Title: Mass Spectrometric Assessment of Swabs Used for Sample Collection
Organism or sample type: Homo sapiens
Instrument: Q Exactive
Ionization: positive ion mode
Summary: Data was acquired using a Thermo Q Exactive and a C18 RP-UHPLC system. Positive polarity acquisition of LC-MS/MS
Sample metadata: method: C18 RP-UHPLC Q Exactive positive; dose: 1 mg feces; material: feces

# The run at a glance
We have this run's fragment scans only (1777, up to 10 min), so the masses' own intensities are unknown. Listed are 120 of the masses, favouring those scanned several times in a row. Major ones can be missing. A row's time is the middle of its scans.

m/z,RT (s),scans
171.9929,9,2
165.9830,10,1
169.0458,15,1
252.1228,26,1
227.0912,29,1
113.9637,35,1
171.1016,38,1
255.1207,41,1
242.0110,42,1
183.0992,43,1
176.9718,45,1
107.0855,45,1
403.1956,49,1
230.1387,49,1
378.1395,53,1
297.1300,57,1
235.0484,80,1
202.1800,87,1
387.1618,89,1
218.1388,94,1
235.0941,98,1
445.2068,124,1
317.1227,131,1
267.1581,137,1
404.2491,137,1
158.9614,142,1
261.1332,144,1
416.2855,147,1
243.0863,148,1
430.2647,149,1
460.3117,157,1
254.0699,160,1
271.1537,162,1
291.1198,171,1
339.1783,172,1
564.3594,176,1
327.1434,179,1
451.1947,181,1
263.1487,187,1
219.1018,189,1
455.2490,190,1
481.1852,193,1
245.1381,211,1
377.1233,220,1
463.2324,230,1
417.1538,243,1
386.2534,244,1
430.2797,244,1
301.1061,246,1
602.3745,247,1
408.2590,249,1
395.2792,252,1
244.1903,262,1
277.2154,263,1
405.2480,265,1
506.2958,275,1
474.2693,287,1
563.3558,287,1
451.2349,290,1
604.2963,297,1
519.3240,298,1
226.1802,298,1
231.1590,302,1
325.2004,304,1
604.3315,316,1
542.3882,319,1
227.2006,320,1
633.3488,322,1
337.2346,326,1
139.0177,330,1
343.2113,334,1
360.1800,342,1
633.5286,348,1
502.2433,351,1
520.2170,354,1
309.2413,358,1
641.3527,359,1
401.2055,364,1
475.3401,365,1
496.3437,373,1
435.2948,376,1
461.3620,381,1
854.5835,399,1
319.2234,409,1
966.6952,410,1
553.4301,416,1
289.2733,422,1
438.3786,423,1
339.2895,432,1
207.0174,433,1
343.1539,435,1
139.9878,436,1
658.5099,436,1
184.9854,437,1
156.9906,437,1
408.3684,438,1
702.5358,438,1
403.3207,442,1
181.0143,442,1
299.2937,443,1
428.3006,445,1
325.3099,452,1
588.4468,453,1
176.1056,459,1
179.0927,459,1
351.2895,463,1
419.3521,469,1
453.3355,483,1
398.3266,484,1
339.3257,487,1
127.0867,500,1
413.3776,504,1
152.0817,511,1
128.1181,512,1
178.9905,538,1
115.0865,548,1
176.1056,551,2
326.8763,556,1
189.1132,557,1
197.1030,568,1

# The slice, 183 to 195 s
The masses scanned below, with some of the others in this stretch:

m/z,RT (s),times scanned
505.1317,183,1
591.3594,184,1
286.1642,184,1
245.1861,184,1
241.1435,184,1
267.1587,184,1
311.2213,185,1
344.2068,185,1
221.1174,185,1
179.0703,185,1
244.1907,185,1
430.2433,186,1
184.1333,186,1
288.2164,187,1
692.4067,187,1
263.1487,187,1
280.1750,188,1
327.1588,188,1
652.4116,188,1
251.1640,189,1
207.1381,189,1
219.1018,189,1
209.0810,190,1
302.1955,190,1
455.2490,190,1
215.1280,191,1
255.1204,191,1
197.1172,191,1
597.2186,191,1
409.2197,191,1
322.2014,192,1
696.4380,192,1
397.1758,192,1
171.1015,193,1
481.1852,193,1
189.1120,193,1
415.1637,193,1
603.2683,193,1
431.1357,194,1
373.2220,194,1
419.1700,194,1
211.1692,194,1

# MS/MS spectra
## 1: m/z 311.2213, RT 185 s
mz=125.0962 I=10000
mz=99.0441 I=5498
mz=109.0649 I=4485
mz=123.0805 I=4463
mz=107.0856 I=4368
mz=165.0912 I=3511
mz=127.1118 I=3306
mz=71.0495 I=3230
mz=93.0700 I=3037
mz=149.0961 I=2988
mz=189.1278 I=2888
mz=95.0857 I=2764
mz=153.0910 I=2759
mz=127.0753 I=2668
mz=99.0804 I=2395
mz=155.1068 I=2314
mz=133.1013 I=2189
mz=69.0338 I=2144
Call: Level 4: C18H31O4+.
Peak assignments:
- 165.0912 C10H13O2+ (C8H18O2 lost)
- 155.1068 C9H15O2+ (C9H16O2 lost)
- 153.0910 C9H13O2+ (C9H18O2 lost)
- 149.0961 C10H13O+ (C8H18O3 lost)
- 133.1013 C10H13+ (C8H18O4 lost)
- 127.1118 C8H15O+ (C10H16O3 lost)
- 127.0753 C7H11O2+ (C11H20O2 lost)
- 125.0962 C8H13O+ (C10H18O3 lost)
- 123.0805 C8H11O+ (C10H20O3 lost)
- 109.0649 C7H9O+
- 107.0856 C8H11+
- 99.0804 C6H11O+
- 99.0441 C5H7O2+
- 95.0857 C7H11+
- 93.0700 C7H9+
- 71.0495 C4H7O+
- 69.0338 C4H5O+

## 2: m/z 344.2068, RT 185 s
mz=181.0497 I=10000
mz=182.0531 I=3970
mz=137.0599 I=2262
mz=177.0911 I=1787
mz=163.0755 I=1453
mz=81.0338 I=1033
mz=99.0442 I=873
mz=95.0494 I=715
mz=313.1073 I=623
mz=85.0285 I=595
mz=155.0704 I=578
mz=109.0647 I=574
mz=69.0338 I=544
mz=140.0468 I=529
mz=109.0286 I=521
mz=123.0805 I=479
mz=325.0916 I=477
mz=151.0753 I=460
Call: Tentative composition C17H30NO6+. Estimated probability 0.56.
Peak assignments:
- 181.0497 C9H9O4+
- 177.0911 C11H13O2+
- 163.0755 C10H11O2+
- 155.0704 C8H11O3+ (C9H19NO3 lost)
- 151.0753 C9H11O2+ (C8H19NO4 lost)
- 137.0599 C8H9O2+
- 123.0805 C8H11O+
- 109.0647 C7H9O+
- 109.0286 C6H5O2+
- 99.0442 C5H7O2+
- 95.0494 C6H7O+
- 85.0285 C4H5O2+
- 81.0338 C5H5O+
- 69.0338 C4H5O+

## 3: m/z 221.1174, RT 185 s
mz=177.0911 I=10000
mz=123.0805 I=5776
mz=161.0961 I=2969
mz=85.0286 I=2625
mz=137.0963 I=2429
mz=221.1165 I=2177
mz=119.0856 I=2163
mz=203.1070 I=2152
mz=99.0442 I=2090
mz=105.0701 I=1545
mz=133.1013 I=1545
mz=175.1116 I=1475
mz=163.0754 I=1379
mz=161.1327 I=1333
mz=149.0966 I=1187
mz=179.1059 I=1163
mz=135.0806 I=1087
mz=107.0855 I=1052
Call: The ion is C13H17O3+. Estimated probability 1.00.
Peak assignments:
- 221.1165 C13H17O3+ (precursor)
- 203.1070 C13H15O2+ (H2O lost)
- 179.1059 C11H15O2+ (C2H2O lost)
- 177.0911 C11H13O2+ (C2H4O lost)
- 175.1116 C12H15O+ (CH2O2 lost)
- 163.0754 C10H11O2+ (C3H6O lost)
- 161.0961 C11H13O+ (C2H4O2 lost)
- 149.0966 C10H13O+ (C3H4O2 lost)
- 137.0963 C9H13O+ (C4H4O2 lost)
- 135.0806 C9H11O+ (C4H6O2 lost)
- 133.1013 C10H13+ (C3H4O3 lost)
- 123.0805 C8H11O+ (C5H6O2 lost)
- 119.0856 C9H11+ (C4H6O3 lost)
- 107.0855 C8H11+ (C5H6O3 lost)
- 105.0701 C8H9+ (C5H8O3 lost)
- 99.0442 C5H7O2+ (C8H10O lost)
- 85.0286 C4H5O2+ (C9H12O lost)

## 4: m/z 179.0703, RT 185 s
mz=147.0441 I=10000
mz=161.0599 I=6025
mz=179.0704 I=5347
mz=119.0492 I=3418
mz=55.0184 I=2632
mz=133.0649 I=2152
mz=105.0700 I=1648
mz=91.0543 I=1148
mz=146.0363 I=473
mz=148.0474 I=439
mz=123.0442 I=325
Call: Neutral formula C10H10O3 ([M+H]+); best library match Coniferyl aldehyde, SMILES COc1cc(C=CC=O)ccc1O.
Peak assignments:
- 179.0704 C10H11O3+ (precursor)
- 161.0599 C10H9O2+ (H2O lost)
- 147.0441 C9H7O2+ coumaroyl acylium
- 133.0649 C9H9O+ (CH2O2 lost)
- 123.0442 C7H7O2+ (C3H4O lost)
- 119.0492 C8H7O+ (C2H4O2 lost)
- 105.0700 C8H9+ (C2H2O3 lost)
- 91.0543 C7H7+ benzyl/tropylium
- 55.0184 C3H3O+ (C7H8O2 lost)

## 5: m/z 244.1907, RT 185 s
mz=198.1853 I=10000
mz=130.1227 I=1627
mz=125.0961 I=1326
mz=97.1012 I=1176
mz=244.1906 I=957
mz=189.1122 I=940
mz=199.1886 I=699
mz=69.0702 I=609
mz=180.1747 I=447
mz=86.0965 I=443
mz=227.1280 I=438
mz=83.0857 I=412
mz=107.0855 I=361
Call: Ion C13H26NO3+, likely [M+H]+ of C13H25NO3; structure open. Estimated probability 0.98.
Peak assignments:
- 244.1906 C13H26NO3+ (precursor)
- 198.1853 C12H24NO+ (CH2O2 lost)
- 180.1747 C12H22N+ (CH2O2 + H2O lost)
- 130.1227 C7H16NO+ (C6H10O2 lost)
- 125.0961 C8H13O+ (C5H13NO2 lost)
- 97.1012 C7H13+ (C6H13NO3 lost)
- 86.0965 C5H12N+ (C8H14O3 lost)
- 83.0857 C6H11+ (C7H15NO3 lost)
- 69.0702 C5H9+ (C8H17NO3 lost)

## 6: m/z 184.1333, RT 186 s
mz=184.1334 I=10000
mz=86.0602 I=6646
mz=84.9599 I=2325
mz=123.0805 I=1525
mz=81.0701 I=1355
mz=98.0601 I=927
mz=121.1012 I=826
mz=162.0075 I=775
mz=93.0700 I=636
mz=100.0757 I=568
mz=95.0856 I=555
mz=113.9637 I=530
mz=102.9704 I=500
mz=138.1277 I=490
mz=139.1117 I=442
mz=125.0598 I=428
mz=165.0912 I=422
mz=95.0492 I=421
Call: Ion C10H18NO2+, likely [M+H]+ of C10H17NO2; structure open. Estimated probability 0.83.
Peak assignments:
- 184.1334 C10H18NO2+ (precursor)
- 139.1117 C9H15O+ (CH3NO lost)
- 138.1277 C9H16N+ (CH2O2 lost)
- 125.0598 C7H9O2+ (C3H9N lost)
- 123.0805 C8H11O+ (C2H7NO lost)
- 121.1012 C9H13+ (CH5NO2 lost)
- 100.0757 C5H10NO+ (C5H8O lost)
- 98.0601 C5H8NO+ (C5H10O lost)
- 95.0856 C7H11+ (C3H7NO2 lost)
- 95.0492 C6H7O+ (C4H11NO lost)
- 93.0700 C7H9+ (C3H9NO2 lost)
- 86.0602 C4H8NO+ (C6H10O lost)
- 81.0701 C6H9+ (C4H9NO2 lost)

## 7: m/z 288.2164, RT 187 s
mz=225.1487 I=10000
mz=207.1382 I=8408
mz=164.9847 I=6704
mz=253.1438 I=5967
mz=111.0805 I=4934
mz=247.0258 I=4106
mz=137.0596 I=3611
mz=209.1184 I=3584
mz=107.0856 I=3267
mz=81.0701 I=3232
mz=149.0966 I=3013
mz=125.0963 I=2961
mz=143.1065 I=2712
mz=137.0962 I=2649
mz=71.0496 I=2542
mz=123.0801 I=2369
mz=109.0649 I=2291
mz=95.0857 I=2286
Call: Tentative composition C15H30NO4+. This scan alone may not settle the call. Estimated probability 0.81.
Peak assignments:
- 225.1487 C13H21O3+
- 207.1382 C13H19O2+
- 149.0966 C10H13O+
- 143.1065 C8H15O2+ (C7H15NO2 lost)
- 137.0962 C9H13O+
- 137.0596 C8H9O2+
- 125.0963 C8H13O+ (C7H17NO3 lost)
- 123.0801 C8H11O+
- 111.0805 C7H11O+ (C8H19NO3 lost)
- 109.0649 C7H9O+
- 107.0856 C8H11+
- 95.0857 C7H11+ (C8H19NO4 lost)
- 81.0701 C6H9+
- 71.0496 C4H7O+

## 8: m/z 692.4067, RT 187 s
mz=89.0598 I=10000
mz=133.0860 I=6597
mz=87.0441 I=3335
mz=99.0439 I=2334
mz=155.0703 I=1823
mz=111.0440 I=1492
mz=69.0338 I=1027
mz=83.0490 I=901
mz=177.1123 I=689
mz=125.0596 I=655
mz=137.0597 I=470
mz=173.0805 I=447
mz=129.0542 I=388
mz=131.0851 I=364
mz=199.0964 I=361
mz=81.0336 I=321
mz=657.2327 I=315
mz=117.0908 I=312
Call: Ion C30H62NO16+, likely [M+NH4]+ of C30H58O16; structure open. Estimated probability 0.96.
Peak assignments:
- 177.1123 C8H17O4+
- 173.0805 C8H13O4+
- 155.0703 C8H11O3+
- 137.0597 C8H9O2+
- 133.0860 C6H13O3+
- 125.0596 C7H9O2+
- 111.0440 C6H7O2+
- 99.0439 C5H7O2+
- 89.0598 C4H9O2+
- 87.0441 C4H7O2+
- 83.0490 C5H7O+
- 69.0338 C4H5O+

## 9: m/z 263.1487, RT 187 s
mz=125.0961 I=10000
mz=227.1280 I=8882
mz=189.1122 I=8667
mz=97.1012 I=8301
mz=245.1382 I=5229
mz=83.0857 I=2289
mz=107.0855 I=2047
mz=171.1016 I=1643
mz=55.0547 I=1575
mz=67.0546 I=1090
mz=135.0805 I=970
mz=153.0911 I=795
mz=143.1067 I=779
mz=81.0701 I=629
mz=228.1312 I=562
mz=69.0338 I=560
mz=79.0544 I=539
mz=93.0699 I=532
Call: Tentative: MG 9:1;O2 (C12H22O6, [M+H]+).
Peak assignments:
- 245.1382 C12H21O5+ (H2O lost)
- 227.1280 C12H19O4+ (2 H2O lost)
- 189.1122 C9H17O4+ (C3H6O2 lost)
- 171.1016 C9H15O3+ (C3H8O3 lost)
- 153.0911 C9H13O2+
- 143.1067 C8H15O2+ (C4H8O4 lost)
- 135.0805 C9H11O+
- 125.0961 C8H13O+ (C4H10O5 lost)
- 107.0855 C8H11+
- 97.1012 C7H13+ (C5H10O6 lost)
- 93.0699 C7H9+
- 83.0857 C6H11+ (C6H12O6 lost)
- 81.0701 C6H9+ (C6H14O6 lost)
- 79.0544 C6H7+
- 69.0338 C4H5O+ (C8H18O5 lost)
- 67.0546 C5H7+ (C7H16O6 lost)
- 55.0547 C4H7+

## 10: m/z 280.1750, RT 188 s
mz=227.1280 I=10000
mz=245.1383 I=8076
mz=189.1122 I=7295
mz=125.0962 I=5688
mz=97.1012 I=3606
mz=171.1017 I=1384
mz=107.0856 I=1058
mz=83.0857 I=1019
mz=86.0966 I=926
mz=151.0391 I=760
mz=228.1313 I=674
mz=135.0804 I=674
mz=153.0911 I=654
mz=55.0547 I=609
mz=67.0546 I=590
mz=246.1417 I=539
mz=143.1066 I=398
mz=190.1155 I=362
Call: Comes out with scan 9, and the two masses fit one molecule, C12H22O6, as [M+H]+ there and [M+NH4]+ here. The ion is then C12H26NO6+.
Peak assignments:
- 245.1383 C12H21O5+ (H2O + NH3 lost)
- 227.1280 C12H19O4+ (2 H2O + NH3 lost)
- 189.1122 C9H17O4+ (C3H9NO2 lost)
- 171.1017 C9H15O3+
- 153.0911 C9H13O2+
- 143.1066 C8H15O2+ (C4H11NO4 lost)
- 135.0804 C9H11O+
- 125.0962 C8H13O+
- 107.0856 C8H11+
- 97.1012 C7H13+ (C5H13NO6 lost)
- 86.0966 C5H12N+ (C7H14O6 lost)
- 83.0857 C6H11+ (C6H15NO6 lost)
- 67.0546 C5H7+
- 55.0547 C4H7+

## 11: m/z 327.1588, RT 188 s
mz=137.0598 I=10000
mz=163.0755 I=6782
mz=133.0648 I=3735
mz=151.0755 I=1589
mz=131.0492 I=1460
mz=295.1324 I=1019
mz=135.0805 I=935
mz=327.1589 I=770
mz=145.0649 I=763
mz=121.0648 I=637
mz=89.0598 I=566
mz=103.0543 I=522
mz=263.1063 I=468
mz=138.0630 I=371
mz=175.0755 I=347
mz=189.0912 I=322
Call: The ion is C20H23O4+. Estimated probability 1.00.
Peak assignments:
- 327.1589 C20H23O4+ (precursor)
- 295.1324 C19H19O3+ (CH4O lost)
- 263.1063 C18H15O2+
- 163.0755 C10H11O2+ (C10H12O2 lost)
- 151.0755 C9H11O2+ (C11H12O2 lost)
- 145.0649 C10H9O+ (C10H14O3 lost)
- 137.0598 C8H9O2+ (C12H14O2 lost)
- 135.0805 C9H11O+ (C11H12O3 lost)
- 133.0648 C9H9O+ (C11H14O3 lost)
- 131.0492 C9H7O+ (C11H16O3 lost)
- 121.0648 C8H9O+
- 103.0543 C8H7+

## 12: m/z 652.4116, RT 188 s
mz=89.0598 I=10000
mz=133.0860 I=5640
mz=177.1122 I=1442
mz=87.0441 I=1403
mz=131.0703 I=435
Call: C28H58O15, [M+NH4]+: HO-PEG14-OH or an isomer (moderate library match). OCCOCCOCCOCCOCCOCCOCCOCCOCCOCCOCCOCCOCCOCCO.
Peak assignments:
- 177.1122 C8H17O4+
- 133.0860 C6H13O3+
- 131.0703 C6H11O3+
- 89.0598 C4H9O2+
- 87.0441 C4H7O2+

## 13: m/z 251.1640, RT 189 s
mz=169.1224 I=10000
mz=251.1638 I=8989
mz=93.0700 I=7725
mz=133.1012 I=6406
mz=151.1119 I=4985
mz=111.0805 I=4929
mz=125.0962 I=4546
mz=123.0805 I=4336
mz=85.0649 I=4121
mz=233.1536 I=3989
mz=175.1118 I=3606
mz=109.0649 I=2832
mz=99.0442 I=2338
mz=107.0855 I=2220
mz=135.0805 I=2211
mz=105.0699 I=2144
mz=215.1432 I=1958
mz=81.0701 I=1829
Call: The ion is C15H23O3+. Estimated probability 1.00.
Peak assignments:
- 251.1638 C15H23O3+ (precursor)
- 233.1536 C15H21O2+ (H2O lost)
- 215.1432 C15H19O+ (2 H2O lost)
- 175.1118 C12H15O+ (C3H8O2 lost)
- 169.1224 C10H17O2+ (C5H6O lost)
- 151.1119 C10H15O+ (C5H8O2 lost)
- 135.0805 C9H11O+ (C6H12O2 lost)
- 133.1012 C10H13+ (C5H10O3 lost)
- 125.0962 C8H13O+ (C7H10O2 lost)
- 123.0805 C8H11O+ (C7H12O2 lost)
- 111.0805 C7H11O+ (C8H12O2 lost)
- 109.0649 C7H9O+ (C8H14O2 lost)
- 107.0855 C8H11+ (C7H12O3 lost)
- 105.0699 C8H9+ (C7H14O3 lost)
- 99.0442 C5H7O2+ (C10H16O lost)
- 93.0700 C7H9+ (C8H14O3 lost)
- 85.0649 C5H9O+ (C10H14O2 lost)
- 81.0701 C6H9+ (C9H14O3 lost)

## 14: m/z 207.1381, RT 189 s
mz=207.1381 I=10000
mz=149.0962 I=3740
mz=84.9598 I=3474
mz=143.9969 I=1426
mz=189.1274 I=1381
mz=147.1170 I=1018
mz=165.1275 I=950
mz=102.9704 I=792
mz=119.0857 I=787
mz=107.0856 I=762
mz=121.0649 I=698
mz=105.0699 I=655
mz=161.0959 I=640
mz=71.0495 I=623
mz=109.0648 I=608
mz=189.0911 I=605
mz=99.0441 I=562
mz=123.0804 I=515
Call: The ion is C13H19O2+. Estimated probability 1.00.
Peak assignments:
- 207.1381 C13H19O2+ (precursor)
- 189.1274 C13H17O+ (H2O lost)
- 165.1275 C11H17O+ (C2H2O lost)
- 161.0959 C11H13O+ (C2H6O lost)
- 149.0962 C10H13O+ (C3H6O lost)
- 147.1170 C11H15+ (C2H4O2 lost)
- 123.0804 C8H11O+ (C5H8O lost)
- 121.0649 C8H9O+ (C5H10O lost)
- 119.0857 C9H11+ (C4H8O2 lost)
- 109.0648 C7H9O+ (C6H10O lost)
- 107.0856 C8H11+ (C5H8O2 lost)
- 105.0699 C8H9+ (C5H10O2 lost)
- 99.0441 C5H7O2+ (C8H12 lost)
- 71.0495 C4H7O+ (C9H12O lost)

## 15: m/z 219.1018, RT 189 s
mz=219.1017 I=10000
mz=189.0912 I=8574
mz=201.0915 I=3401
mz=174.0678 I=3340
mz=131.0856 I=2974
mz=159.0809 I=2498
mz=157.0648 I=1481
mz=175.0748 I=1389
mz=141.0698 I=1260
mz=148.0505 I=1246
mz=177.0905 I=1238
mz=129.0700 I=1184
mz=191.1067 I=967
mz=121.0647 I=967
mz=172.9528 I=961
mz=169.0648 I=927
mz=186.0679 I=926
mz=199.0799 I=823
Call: The ion is C13H15O3+. Estimated probability 1.00.
Peak assignments:
- 219.1017 C13H15O3+ (precursor)
- 201.0915 C13H13O2+ (H2O lost)
- 191.1067 C12H15O2+ (CO lost)
- 189.0912 C12H13O2+ (CH2O lost)
- 186.0679 C12H10O2+•
- 177.0905 C11H13O2+ (C2H2O lost)
- 175.0748 C11H11O2+ (C2H4O lost)
- 174.0678 C11H10O2+•
- 169.0648 C12H9O+
- 159.0809 C11H11O+ (C2H4O2 lost)
- 157.0648 C11H9O+ (C2H6O2 lost)
- 141.0698 C11H9+ (C2H6O3 lost)
- 131.0856 C10H11+ (C3H4O3 lost)
- 129.0700 C10H9+ (C3H6O3 lost)
- 121.0647 C8H9O+ (C5H6O2 lost)

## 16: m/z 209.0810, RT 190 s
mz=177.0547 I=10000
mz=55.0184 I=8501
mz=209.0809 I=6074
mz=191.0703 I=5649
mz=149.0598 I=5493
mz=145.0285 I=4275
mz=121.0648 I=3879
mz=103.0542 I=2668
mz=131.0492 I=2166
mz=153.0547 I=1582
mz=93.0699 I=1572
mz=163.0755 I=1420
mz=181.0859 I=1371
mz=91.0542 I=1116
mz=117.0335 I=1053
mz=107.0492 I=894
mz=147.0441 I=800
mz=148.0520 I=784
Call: [M+H]+ of Sinapaldehyde (C11H12O4); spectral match. COc1cc(C=CC=O)cc(OC)c1O.
Peak assignments:
- 209.0809 C11H13O4+ (precursor)
- 191.0703 C11H11O3+ (H2O lost)
- 177.0547 C10H9O3+ feruloyl acylium
- 153.0547 C8H9O3+ (C3H4O lost)
- 149.0598 C9H9O2+ (C2H4O2 lost)
- 147.0441 C9H7O2+ coumaroyl acylium
- 145.0285 C9H5O2+
- 131.0492 C9H7O+ (C2H6O3 lost)
- 121.0648 C8H9O+ (C3H4O3 lost)
- 117.0335 C8H5O+ (C3H8O3 lost)
- 107.0492 C7H7O+ (C4H6O3 lost)
- 103.0542 C8H7+ (C3H6O4 lost)
- 93.0699 C7H9+ (C4H4O4 lost)
- 91.0542 C7H7+ benzyl/tropylium
- 55.0184 C3H3O+ (C8H10O3 lost)

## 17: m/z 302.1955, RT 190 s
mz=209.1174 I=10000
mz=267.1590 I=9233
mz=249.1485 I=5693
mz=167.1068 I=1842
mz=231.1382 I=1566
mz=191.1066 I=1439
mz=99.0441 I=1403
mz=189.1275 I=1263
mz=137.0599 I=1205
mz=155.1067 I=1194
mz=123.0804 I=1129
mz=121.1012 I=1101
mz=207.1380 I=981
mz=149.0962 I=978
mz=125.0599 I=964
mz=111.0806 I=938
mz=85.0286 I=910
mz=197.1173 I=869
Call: The ion is C15H28NO5+. Estimated probability 1.00.
Peak assignments:
- 267.1590 C15H23O4+ (H2O + NH3 lost)
- 249.1485 C15H21O3+ (2 H2O + NH3 lost)
- 231.1382 C15H19O2+
- 209.1174 C12H17O3+
- 207.1380 C13H19O2+
- 197.1173 C11H17O3+ (C4H11NO2 lost)
- 191.1066 C12H15O2+
- 189.1275 C13H17O+
- 167.1068 C10H15O2+ (C5H13NO3 lost)
- 155.1067 C9H15O2+ (C6H13NO3 lost)
- 149.0962 C10H13O+
- 137.0599 C8H9O2+
- 125.0599 C7H9O2+ (C8H19NO3 lost)
- 123.0804 C8H11O+ (C7H17NO4 lost)
- 121.1012 C9H13+ (C6H15NO5 lost)
- 111.0806 C7H11O+ (C8H17NO4 lost)
- 99.0441 C5H7O2+
- 85.0286 C4H5O2+

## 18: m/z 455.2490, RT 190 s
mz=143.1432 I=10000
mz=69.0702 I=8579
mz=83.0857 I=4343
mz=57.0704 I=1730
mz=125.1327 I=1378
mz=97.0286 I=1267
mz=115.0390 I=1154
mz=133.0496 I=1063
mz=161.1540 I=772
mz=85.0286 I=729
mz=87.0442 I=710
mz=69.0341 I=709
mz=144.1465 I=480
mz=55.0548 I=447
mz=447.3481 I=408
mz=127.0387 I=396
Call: Ion C20H39O11+, likely [M+H]+ of C20H38O11; structure open. Estimated probability 0.86. Class: Fatty Acyls.
Peak assignments:
- 161.1540 C9H21O2+
- 143.1432 C9H19O+
- 133.0496 C5H9O4+
- 125.1327 C9H17+
- 115.0390 C5H7O3+
- 97.0286 C5H5O2+
- 87.0442 C4H7O2+
- 85.0286 C4H5O2+
- 83.0857 C6H11+
- 69.0702 C5H9+
- 69.0341 C4H5O+
- 57.0704 C4H9+
- 55.0548 C4H7+

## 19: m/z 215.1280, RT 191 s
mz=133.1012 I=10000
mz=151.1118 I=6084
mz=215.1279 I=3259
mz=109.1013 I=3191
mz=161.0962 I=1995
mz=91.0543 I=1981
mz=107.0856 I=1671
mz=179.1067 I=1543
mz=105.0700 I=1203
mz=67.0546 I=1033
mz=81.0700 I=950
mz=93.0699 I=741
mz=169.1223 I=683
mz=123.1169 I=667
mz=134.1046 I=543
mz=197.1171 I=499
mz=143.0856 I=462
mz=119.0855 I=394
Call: Tentative: 2-Undecenedioic acid (C11H18O4, [M+H]+), C(CCCCCCC=CC(=O)O)C(=O)O, or a close isomer. Lipid shorthand: FA 11:2;O2.
Peak assignments:
- 215.1279 C11H19O4+ (precursor)
- 151.1118 C10H15O+ (CH2O2 + H2O lost)
- 133.1012 C10H13+
- 123.1169 C9H15+ (C2H4O4 lost)
- 109.1013 C8H13+ (C3H6O4 lost)
- 107.0856 C8H11+ (C3H8O4 lost)
- 105.0700 C8H9+
- 93.0699 C7H9+ (C4H10O4 lost)
- 91.0543 C7H7+
- 81.0700 C6H9+ (C5H10O4 lost)

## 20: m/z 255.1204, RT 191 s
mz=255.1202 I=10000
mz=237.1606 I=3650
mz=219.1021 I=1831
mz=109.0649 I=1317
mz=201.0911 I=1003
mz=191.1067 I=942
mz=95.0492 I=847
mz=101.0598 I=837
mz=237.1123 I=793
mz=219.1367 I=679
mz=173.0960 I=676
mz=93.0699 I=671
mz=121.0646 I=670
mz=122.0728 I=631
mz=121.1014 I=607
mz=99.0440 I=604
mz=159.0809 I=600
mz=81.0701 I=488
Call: Ion C11H20NaO5+, likely [M+Na]+ of C11H20O5; structure open. This ion alone may not settle the call. Estimated probability 0.92.
Peak assignments:
- 255.1202 C11H20NaO5+ (precursor)
- 159.0809 C11H11O+
- 122.0728 C8H10O+•
- 121.1014 C9H13+
- 121.0646 C8H9O+
- 109.0649 C7H9O+
- 101.0598 C5H9O2+ (C6H11NaO3 lost)
- 99.0440 C5H7O2+ (C6H13NaO3 lost)
- 95.0492 C6H7O+
- 93.0699 C7H9+
- 81.0701 C6H9+ (C5H11NaO5 lost)

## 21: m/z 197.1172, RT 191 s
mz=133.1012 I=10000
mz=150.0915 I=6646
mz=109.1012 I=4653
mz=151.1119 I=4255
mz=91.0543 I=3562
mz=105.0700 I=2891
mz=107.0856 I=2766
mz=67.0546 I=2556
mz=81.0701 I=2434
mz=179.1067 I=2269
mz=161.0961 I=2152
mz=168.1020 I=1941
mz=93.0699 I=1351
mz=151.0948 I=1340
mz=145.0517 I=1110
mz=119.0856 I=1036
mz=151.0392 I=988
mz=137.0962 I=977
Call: Elutes with scan 19, and together they fit one molecule, C11H18O4, as [M+H]+ there and [M+H-H2O]+ here. That would make the ion C11H17O3+.
Peak assignments:
- 179.1067 C11H15O2+ (H2O lost)
- 161.0961 C11H13O+ (2 H2O lost)
- 151.1119 C10H15O+ (CH2O2 lost)
- 137.0962 C9H13O+ (C2H4O2 lost)
- 133.1012 C10H13+ (CH2O2 + H2O lost)
- 119.0856 C9H11+ (C2H6O3 lost)
- 109.1012 C8H13+ (C3H4O3 lost)
- 107.0856 C8H11+ (C3H6O3 lost)
- 105.0700 C8H9+ (C3H8O3 lost)
- 93.0699 C7H9+ (C4H8O3 lost)
- 91.0543 C7H7+ (C4H10O3 lost)
- 81.0701 C6H9+ (C5H8O3 lost)
- 67.0546 C5H7+ (C6H10O3 lost)
Possible structures for C11H16O3 [M+H]+ (probability):
- 0.26 Loliolide, CC1(C)CC(O)CC2(C)OC(=O)C=C12
- 0.04 1-oxacyclododec-9-ene-2,12-dione, O=C1CC=CCCCCCCC(=O)O1
- 0.70 not listed

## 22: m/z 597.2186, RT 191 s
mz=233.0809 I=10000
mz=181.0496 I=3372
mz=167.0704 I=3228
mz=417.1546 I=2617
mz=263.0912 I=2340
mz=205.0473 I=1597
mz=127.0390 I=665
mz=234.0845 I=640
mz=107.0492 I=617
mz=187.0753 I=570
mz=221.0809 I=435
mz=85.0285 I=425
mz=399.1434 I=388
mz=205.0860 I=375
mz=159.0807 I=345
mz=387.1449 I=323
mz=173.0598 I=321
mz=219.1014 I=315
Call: [M+H]+ of C28H36O14; a weak lead is COc1cc(C(=O)C2COC(c3cc(OC)c(OC4OC(CO)C(O)C(O)C4O)c(OC)c3)C2CO)cc(OC)c1O or something close to it. Estimated probability 0.51. Class: Lignan glycosides.
Peak assignments:
- 417.1546 C22H25O8+ (C6H12O6 lost)
- 263.0912 C14H15O5+
- 233.0809 C13H13O4+
- 221.0809 C12H13O4+
- 187.0753 C12H11O2+
- 181.0496 C9H9O4+
- 167.0704 C9H11O3+
- 127.0390 C6H7O3+
- 107.0492 C7H7O+
- 85.0285 C4H5O2+

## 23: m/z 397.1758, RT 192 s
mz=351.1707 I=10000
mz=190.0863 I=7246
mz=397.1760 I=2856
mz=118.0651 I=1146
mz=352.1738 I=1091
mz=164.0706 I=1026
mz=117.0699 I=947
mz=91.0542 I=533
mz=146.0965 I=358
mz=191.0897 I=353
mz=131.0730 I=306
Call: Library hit: Benazeprilat; C22H24N2O5; [M+H]+; O=C(O)CN1C(=O)C(NC(CCc2ccccc2)C(=O)O)CCc2ccccc21.
Peak assignments:
- 397.1760 C22H25N2O5+ (precursor)
- 351.1707 C21H23N2O3+ (CH2O2 lost)
- 190.0863 C11H12NO2+
- 164.0706 C9H10NO2+
- 146.0965 C10H12N+
- 118.0651 C8H8N+
- 117.0699 C9H9+
- 91.0542 C7H7+ benzyl/tropylium

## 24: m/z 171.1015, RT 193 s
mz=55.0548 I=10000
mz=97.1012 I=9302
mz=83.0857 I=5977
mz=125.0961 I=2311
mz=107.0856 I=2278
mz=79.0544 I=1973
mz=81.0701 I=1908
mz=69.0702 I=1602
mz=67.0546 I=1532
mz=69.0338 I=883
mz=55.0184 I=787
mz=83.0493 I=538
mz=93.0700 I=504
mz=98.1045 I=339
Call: The ion is C9H15O3+. Estimated probability 1.00. Class: Lactones.
Peak assignments:
- 125.0961 C8H13O+ (CH2O2 lost)
- 107.0856 C8H11+ (CH2O2 + H2O lost)
- 97.1012 C7H13+ (C2H2O3 lost)
- 93.0700 C7H9+ (C2H6O3 lost)
- 83.0857 C6H11+ (C3H4O3 lost)
- 83.0493 C5H7O+ (C4H8O2 lost)
- 81.0701 C6H9+ (C3H6O3 lost)
- 79.0544 C6H7+ (C3H8O3 lost)
- 69.0702 C5H9+ (C4H6O3 lost)
- 69.0338 C4H5O+ (C5H10O2 lost)
- 67.0546 C5H7+ (C4H8O3 lost)
- 55.0548 C4H7+ (C5H8O3 lost)
- 55.0184 C3H3O+ (C6H12O2 lost)

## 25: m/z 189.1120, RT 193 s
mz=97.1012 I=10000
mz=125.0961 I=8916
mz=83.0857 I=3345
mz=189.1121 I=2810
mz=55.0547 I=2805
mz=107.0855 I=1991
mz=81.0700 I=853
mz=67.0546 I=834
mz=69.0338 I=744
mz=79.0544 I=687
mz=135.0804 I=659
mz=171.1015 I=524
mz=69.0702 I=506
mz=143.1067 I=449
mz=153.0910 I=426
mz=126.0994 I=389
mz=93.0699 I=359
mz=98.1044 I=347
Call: C9H16O4, seen as [M+H]+. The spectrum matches Azelaic acid, O=C(O)CCCCCCCC(=O)O (MSI level 2). Compound class: Lipids and lipid-like molecules > Fatty Acyls.
Peak assignments:
- 189.1121 C9H17O4+ (precursor)
- 171.1015 C9H15O3+ (H2O lost)
- 153.0910 C9H13O2+ (2 H2O lost)
- 143.1067 C8H15O2+ (CH2O2 lost)
- 135.0804 C9H11O+ (3 H2O lost)
- 125.0961 C8H13O+ (CH2O2 + H2O lost)
- 107.0855 C8H11+
- 97.1012 C7H13+ (C2H4O4 lost)
- 93.0699 C7H9+
- 83.0857 C6H11+ (C3H6O4 lost)
- 81.0700 C6H9+ (C3H8O4 lost)
- 79.0544 C6H7+
- 69.0702 C5H9+ (C4H8O4 lost)
- 69.0338 C4H5O+ (C5H12O3 lost)
- 67.0546 C5H7+ (C4H10O4 lost)
- 55.0547 C4H7+ (C5H10O4 lost)

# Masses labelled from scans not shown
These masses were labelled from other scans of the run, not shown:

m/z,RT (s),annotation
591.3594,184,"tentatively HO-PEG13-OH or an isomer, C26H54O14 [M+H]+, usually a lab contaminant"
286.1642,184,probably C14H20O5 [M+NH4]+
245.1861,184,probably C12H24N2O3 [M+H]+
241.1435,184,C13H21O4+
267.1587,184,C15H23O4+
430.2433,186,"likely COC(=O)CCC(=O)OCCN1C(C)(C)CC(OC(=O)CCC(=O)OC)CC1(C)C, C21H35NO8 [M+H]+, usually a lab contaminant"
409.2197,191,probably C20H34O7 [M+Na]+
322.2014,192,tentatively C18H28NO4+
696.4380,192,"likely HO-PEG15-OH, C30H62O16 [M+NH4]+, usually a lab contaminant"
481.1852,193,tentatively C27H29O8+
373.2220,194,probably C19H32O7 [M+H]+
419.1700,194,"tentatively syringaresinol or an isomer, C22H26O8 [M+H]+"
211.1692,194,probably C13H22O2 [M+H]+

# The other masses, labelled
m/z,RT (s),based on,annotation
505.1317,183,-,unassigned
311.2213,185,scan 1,C18H31O4+
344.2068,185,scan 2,tentatively C17H30NO6+
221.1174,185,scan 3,C13H17O3+
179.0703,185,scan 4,"putatively Coniferyl aldehyde, C10H10O3 [M+H]+"
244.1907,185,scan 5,probably C13H25NO3 [M+H]+
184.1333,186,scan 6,probably C10H17NO2 [M+H]+
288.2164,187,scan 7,tentatively C15H30NO4+
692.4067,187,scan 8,"probably C30H58O16 [M+NH4]+, in a PEG-type series, so probably a contaminant"
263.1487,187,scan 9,"tentatively MG 9:1;O2 or an isomer, C12H22O6 [M+H]+"
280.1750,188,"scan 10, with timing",probably [M+NH4]+ of the molecule that gives 263.1487 (tentatively MG 9:1;O2 or an isomer)
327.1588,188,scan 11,C20H23O4+
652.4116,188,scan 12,"tentatively HO-PEG14-OH or an isomer, C28H58O15 [M+NH4]+, usually a lab contaminant"
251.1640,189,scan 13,C15H23O3+
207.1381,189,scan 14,C13H19O2+
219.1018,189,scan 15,C13H15O3+
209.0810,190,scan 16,"putatively Sinapaldehyde, C11H12O4 [M+H]+"
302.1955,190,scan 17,C15H28NO5+
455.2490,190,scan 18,probably C20H38O11 [M+H]+
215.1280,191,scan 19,"tentatively 2-Undecenedioic acid or an isomer, C11H18O4 [M+H]+"
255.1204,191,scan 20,probably C11H20O5 [M+Na]+
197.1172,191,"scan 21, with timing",probably [M+H-H2O]+ of the molecule that gives 215.1280 (tentatively 2-Undecenedioic acid or an isomer)
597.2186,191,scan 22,"tentatively COc1cc(C(=O)C2COC(c3cc(OC)c(OC4OC(CO)C(O)C(O)C4O)c(OC)c3)C2CO)cc(OC)c1O or an isomer, C28H36O14 [M+H]+"
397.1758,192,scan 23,"putatively Benazeprilat, C22H24N2O5 [M+H]+"
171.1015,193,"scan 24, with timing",probably [M+H-H2O]+ of the molecule that gives 189.1120 (putatively Azelaic acid)
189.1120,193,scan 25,"putatively Azelaic acid, C9H16O4 [M+H]+"
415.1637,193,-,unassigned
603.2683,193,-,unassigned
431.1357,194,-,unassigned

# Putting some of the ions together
- At 187 s, 2 masses probably come from one molecule, tentatively MG 9:1;O2 or an isomer (C12H22O6): 263.1487 [M+H]+ and 280.1750 [M+NH4]+.
- At 191 s, 2 masses probably come from one molecule, tentatively 2-Undecenedioic acid or an isomer (C11H18O4): 215.1280 [M+H]+ and 197.1172 [M+H-H2O]+.
- At 193 s, 2 masses probably come from one molecule, putatively Azelaic acid (C9H16O4): 189.1120 [M+H]+ and 171.1015 [M+H-H2O]+.